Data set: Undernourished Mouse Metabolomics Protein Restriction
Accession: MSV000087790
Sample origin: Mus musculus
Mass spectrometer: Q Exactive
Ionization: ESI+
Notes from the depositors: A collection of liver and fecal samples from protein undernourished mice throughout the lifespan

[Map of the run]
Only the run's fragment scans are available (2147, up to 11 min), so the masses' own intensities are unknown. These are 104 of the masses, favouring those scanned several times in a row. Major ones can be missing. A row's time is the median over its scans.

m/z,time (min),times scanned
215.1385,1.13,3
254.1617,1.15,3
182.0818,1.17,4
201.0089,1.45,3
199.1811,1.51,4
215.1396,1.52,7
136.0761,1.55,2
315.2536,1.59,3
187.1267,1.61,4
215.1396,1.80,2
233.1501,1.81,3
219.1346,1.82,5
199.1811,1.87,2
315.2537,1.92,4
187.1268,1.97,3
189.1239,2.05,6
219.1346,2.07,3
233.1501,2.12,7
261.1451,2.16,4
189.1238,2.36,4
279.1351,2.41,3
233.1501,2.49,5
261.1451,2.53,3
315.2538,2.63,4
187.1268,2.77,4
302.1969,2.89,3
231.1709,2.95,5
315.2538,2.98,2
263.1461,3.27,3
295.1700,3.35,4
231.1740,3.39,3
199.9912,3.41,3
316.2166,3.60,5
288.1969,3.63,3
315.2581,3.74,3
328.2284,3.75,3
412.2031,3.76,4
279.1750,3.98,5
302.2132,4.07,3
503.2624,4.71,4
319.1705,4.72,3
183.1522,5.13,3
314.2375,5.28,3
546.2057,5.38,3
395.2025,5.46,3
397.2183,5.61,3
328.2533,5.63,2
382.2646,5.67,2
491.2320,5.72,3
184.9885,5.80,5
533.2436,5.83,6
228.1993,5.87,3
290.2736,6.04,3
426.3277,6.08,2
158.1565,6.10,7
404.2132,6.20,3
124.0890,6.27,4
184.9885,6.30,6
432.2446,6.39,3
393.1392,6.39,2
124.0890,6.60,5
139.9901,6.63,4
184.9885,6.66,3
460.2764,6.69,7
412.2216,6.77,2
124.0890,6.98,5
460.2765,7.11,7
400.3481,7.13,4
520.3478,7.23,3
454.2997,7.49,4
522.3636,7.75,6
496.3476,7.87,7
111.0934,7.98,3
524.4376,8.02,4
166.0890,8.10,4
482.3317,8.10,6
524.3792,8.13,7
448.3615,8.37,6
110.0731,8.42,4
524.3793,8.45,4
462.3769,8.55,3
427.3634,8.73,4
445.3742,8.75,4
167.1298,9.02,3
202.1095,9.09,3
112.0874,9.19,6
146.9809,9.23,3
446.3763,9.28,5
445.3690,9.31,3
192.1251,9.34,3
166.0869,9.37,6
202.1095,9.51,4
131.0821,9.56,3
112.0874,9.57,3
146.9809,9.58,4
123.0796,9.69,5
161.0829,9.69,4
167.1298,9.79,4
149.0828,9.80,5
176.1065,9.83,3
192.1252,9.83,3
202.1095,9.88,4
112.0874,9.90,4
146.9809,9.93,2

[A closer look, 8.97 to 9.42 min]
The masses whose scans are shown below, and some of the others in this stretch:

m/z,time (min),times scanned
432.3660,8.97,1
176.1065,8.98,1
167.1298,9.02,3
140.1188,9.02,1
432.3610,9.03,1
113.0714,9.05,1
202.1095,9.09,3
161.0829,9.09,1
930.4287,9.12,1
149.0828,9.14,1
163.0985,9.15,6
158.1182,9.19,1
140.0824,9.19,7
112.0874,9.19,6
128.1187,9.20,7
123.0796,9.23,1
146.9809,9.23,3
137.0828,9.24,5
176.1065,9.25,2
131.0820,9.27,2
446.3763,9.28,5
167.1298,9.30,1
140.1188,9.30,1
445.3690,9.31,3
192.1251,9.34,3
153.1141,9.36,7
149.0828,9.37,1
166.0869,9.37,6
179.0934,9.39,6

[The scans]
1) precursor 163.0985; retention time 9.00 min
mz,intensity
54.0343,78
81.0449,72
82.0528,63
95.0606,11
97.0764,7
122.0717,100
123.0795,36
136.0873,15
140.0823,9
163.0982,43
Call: Ion formula C8H11N4+; adduct and structure open. Confidence 1.00.
Peaks: 54.0343 C3H4N+; 81.0449 C4H5N2+ loss of C4H6N2; 95.0606 C5H7N2+ loss of C3H4N2; 97.0764 C5H9N2+ loss of C3H2N2; 122.0717 C6H8N3+ loss of C2H3N; 123.0795 C6H9N3+•; 136.0873 C7H10N3+ loss of HCN; 163.0982 C8H11N4+ precursor

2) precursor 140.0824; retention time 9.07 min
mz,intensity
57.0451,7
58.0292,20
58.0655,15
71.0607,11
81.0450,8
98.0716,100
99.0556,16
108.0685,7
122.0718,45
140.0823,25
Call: Likely formula C6H9N3O ([M+H]+, ion C6H10N3O+). Confidence 0.85.
Peaks: 57.0451 C2H5N2+ loss of C4H5NO; 58.0292 C2H4NO+ loss of C4H6N2; 58.0655 C3H8N+ loss of C3H2N2O; 71.0607 C3H7N2+ loss of C3H3NO; 81.0450 C4H5N2+ loss of C2H5NO; 98.0716 C4H8N3+ loss of C2H2O; 99.0556 C4H7N2O+ loss of C2H3N; 122.0718 C6H8N3+ loss of H2O; 140.0823 C6H10N3O+ precursor

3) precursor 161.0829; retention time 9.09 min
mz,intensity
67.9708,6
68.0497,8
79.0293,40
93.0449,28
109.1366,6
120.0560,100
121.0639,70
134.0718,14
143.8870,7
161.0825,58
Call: Ion formula C8H9N4+; adduct and structure open. Confidence 1.00.
Peaks: 68.0497 C4H6N+ loss of C4H3N3; 79.0293 C4H3N2+ loss of C4H6N2; 93.0449 C5H5N2+ loss of C3H4N2; 120.0560 C6H6N3+ loss of C2H3N; 121.0639 C6H7N3+•; 134.0718 C7H8N3+ loss of HCN; 161.0825 C8H9N4+ precursor

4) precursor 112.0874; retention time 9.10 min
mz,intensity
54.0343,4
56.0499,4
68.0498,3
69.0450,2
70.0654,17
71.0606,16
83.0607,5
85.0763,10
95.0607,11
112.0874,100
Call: Ion formula C5H10N3+; adduct and structure open. Confidence 1.00.
Peaks: 54.0343 C3H4N+ loss of C2H6N2; 56.0499 C3H6N+ loss of C2H4N2; 68.0498 C4H6N+ loss of CH4N2; 69.0450 C3H5N2+ loss of C2H5N; 70.0654 C4H8N+ loss of CH2N2; 71.0606 C3H7N2+ loss of C2H3N; 83.0607 C4H7N2+ loss of CH3N; 85.0763 C4H9N2+ loss of HCN; 95.0607 C5H7N2+ loss of NH3; 112.0874 C5H10N3+ precursor

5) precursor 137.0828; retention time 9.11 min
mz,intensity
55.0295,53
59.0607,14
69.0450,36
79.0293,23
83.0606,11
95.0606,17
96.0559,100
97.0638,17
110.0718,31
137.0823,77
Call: Ion formula C6H9N4+; adduct and structure open. Confidence 1.00.
Peaks: 55.0295 C2H3N2+ loss of C4H6N2; 59.0607 C2H7N2+ loss of C4H2N2; 69.0450 C3H5N2+ loss of C3H4N2; 79.0293 C4H3N2+ loss of C2H6N2; 83.0606 C4H7N2+ loss of C2H2N2; 95.0606 C5H7N2+ loss of CH2N2; 96.0559 C4H6N3+ loss of C2H3N; 110.0718 C5H8N3+ loss of HCN; 137.0823 C6H9N4+ precursor

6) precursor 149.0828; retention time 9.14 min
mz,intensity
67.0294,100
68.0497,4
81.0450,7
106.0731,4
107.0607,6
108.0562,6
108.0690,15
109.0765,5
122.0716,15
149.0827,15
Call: Ion formula C7H9N4+; adduct and structure open. Confidence 1.00.
Peaks: 67.0294 C3H3N2+ loss of C4H6N2; 81.0450 C4H5N2+ loss of C3H4N2; 107.0607 C6H7N2+ loss of CH2N2; 108.0562 C5H6N3+ loss of C2H3N; 108.0690 C6H8N2+•; 109.0765 C6H9N2+ loss of CN2; 122.0716 C6H8N3+ loss of HCN; 149.0827 C7H9N4+ precursor

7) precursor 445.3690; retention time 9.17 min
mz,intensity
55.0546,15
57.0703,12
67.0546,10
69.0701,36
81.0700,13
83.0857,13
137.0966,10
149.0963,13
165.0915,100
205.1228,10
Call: Ion formula C29H49O3+; adduct and structure open. Confidence 1.00. Likely class: Prenol lipids.
Peaks: 55.0546 C4H7+; 57.0703 C4H9+; 67.0546 C5H7+; 69.0701 C5H9+; 81.0700 C6H9+; 83.0857 C6H11+; 137.0966 C9H13O+; 149.0963 C10H13O+; 165.0915 C10H13O2+; 205.1228 C13H17O2+

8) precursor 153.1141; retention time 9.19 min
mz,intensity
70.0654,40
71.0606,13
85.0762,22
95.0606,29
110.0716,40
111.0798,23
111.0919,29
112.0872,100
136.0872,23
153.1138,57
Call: Ion formula C7H13N4+; adduct and structure open. Confidence 1.00.
Peaks: 70.0654 C4H8N+ loss of C3H5N3; 71.0606 C3H7N2+ loss of C4H6N2; 85.0762 C4H9N2+ loss of C3H4N2; 95.0606 C5H7N2+ loss of C2H6N2; 110.0716 C5H8N3+ loss of C2H5N; 111.0919 C6H11N2+ loss of CH2N2; 112.0872 C5H10N3+ loss of C2H3N; 136.0872 C7H10N3+ loss of NH3; 153.1138 C7H13N4+ precursor

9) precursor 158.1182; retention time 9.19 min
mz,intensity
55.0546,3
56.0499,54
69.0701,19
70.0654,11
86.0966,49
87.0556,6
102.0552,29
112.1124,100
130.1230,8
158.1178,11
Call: Likely formula C8H15NO2 ([M+H]+, ion C8H16NO2+). Confidence 0.88.
Possible structures for C8H15NO2 [M+H]+ (probability): 2-(ethenylamino)-4-methylpentanoic acid, C=CNC(CC(C)C)C(=O)O (13%); 2-methyl-4-(2-methylpropyl)-1,3-oxazolidin-5-one, CC(C)CC1NC(C)OC1=O (4%); none of these (83%)
Peaks: 56.0499 C3H6N+; 69.0701 C5H9+ loss of C3H7NO2; 70.0654 C4H8N+ loss of C4H8O2; 86.0966 C5H12N+ loss of C3H4O2; 102.0552 C4H8NO2+ loss of C4H8; 112.1124 C7H14N+ loss of CH2O2; 130.1230 C7H16NO+ loss of CO; 158.1178 C8H16NO2+ precursor

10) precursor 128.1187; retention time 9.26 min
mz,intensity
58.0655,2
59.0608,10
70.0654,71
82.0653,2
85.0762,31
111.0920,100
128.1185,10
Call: Ion formula C6H14N3+; adduct and structure open. Confidence 1.00.
Possible structures for C6H13N3 [M+H]+ (probability): 2-(2-methyl-4,5-dihydroimidazol-1-yl)ethanamine, CC1=NCCN1CCN (10%); none of these (90%)
Peaks: 59.0608 C2H7N2+ loss of C4H7N; 70.0654 C4H8N+ loss of C2H6N2; 85.0762 C4H9N2+ loss of C2H5N; 111.0920 C6H11N2+ loss of NH3; 128.1185 C6H14N3+ precursor

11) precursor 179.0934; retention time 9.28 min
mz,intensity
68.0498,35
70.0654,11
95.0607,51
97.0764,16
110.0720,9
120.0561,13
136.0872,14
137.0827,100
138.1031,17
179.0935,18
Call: Ion formula C8H11N4O+; adduct and structure open. Confidence 0.98.
Peaks: 68.0498 C4H6N+; 70.0654 C4H8N+; 95.0607 C5H7N2+ loss of C3H4N2O; 97.0764 C5H9N2+ loss of C3H2N2O; 110.0720 C5H8N3+ loss of C3H3NO; 120.0561 C6H6N3+ loss of C2H5NO; 136.0872 C7H10N3+ loss of HNCO; 137.0827 C6H9N4+ loss of C2H2O; 179.0935 C8H11N4O+ precursor

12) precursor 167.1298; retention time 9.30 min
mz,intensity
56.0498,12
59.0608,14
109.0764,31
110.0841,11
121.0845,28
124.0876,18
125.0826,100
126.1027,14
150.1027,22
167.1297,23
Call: Ion formula C8H15N4+; adduct and structure open. Confidence 0.98.
Peaks: 56.0498 C3H6N+; 59.0608 C2H7N2+; 109.0764 C6H9N2+ loss of C2H6N2; 124.0876 C6H10N3+ loss of C2H5N; 125.0826 C5H9N4+ loss of C3H6; 126.1027 C6H12N3+ loss of C2H3N; 150.1027 C8H12N3+ loss of NH3; 167.1297 C8H15N4+ precursor

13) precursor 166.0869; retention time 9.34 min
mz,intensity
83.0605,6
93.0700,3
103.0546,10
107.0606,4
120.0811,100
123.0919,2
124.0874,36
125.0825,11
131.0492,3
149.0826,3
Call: [M+H]+ of C9H11NO2: Phenylalanine, NC(Cc1ccccc1)C(=O)O. Confidence 0.90.
Possible structures for C9H11NO2 [M+H]+ (probability): Phenylalanine, NC(Cc1ccccc1)C(=O)O (90%); none of these (10%)
Peaks: 103.0546 C8H7+ loss of CH5NO2; 120.0811 C8H10N+ phenylalanine immonium

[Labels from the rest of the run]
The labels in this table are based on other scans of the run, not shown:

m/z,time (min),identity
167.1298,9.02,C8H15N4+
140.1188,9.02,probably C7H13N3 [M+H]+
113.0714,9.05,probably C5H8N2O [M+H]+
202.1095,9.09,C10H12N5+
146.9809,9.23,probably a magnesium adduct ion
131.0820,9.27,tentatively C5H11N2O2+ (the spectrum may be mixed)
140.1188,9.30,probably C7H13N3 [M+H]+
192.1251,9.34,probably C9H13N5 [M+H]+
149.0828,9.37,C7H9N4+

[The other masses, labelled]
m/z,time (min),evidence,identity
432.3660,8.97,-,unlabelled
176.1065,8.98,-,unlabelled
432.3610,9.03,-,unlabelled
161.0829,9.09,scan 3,C8H9N4+
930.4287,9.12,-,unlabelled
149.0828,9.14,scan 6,C7H9N4+
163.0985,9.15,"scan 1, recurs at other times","C8H11N4+ (perhaps background, or a peak's tail)"
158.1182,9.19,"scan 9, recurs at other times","probably C8H15NO2 [M+H]+ (perhaps background, or a peak's tail)"
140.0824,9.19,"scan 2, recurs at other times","probably C6H9N3O [M+H]+ (perhaps background, or a peak's tail)"
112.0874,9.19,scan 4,C5H10N3+
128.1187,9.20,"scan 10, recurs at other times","C6H14N3+ (perhaps background, or a peak's tail)"
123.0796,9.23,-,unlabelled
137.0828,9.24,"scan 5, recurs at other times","C6H9N4+ (perhaps background, or a peak's tail)"
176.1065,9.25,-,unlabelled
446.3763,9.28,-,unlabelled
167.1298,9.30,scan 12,C8H15N4+
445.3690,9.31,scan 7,C29H49O3+
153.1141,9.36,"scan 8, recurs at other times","C7H13N4+ (perhaps background, or a peak's tail)"
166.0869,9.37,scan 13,"Phenylalanine, C9H11NO2 [M+H]+"
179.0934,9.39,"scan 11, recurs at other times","C8H11N4O+ (perhaps background, or a peak's tail)"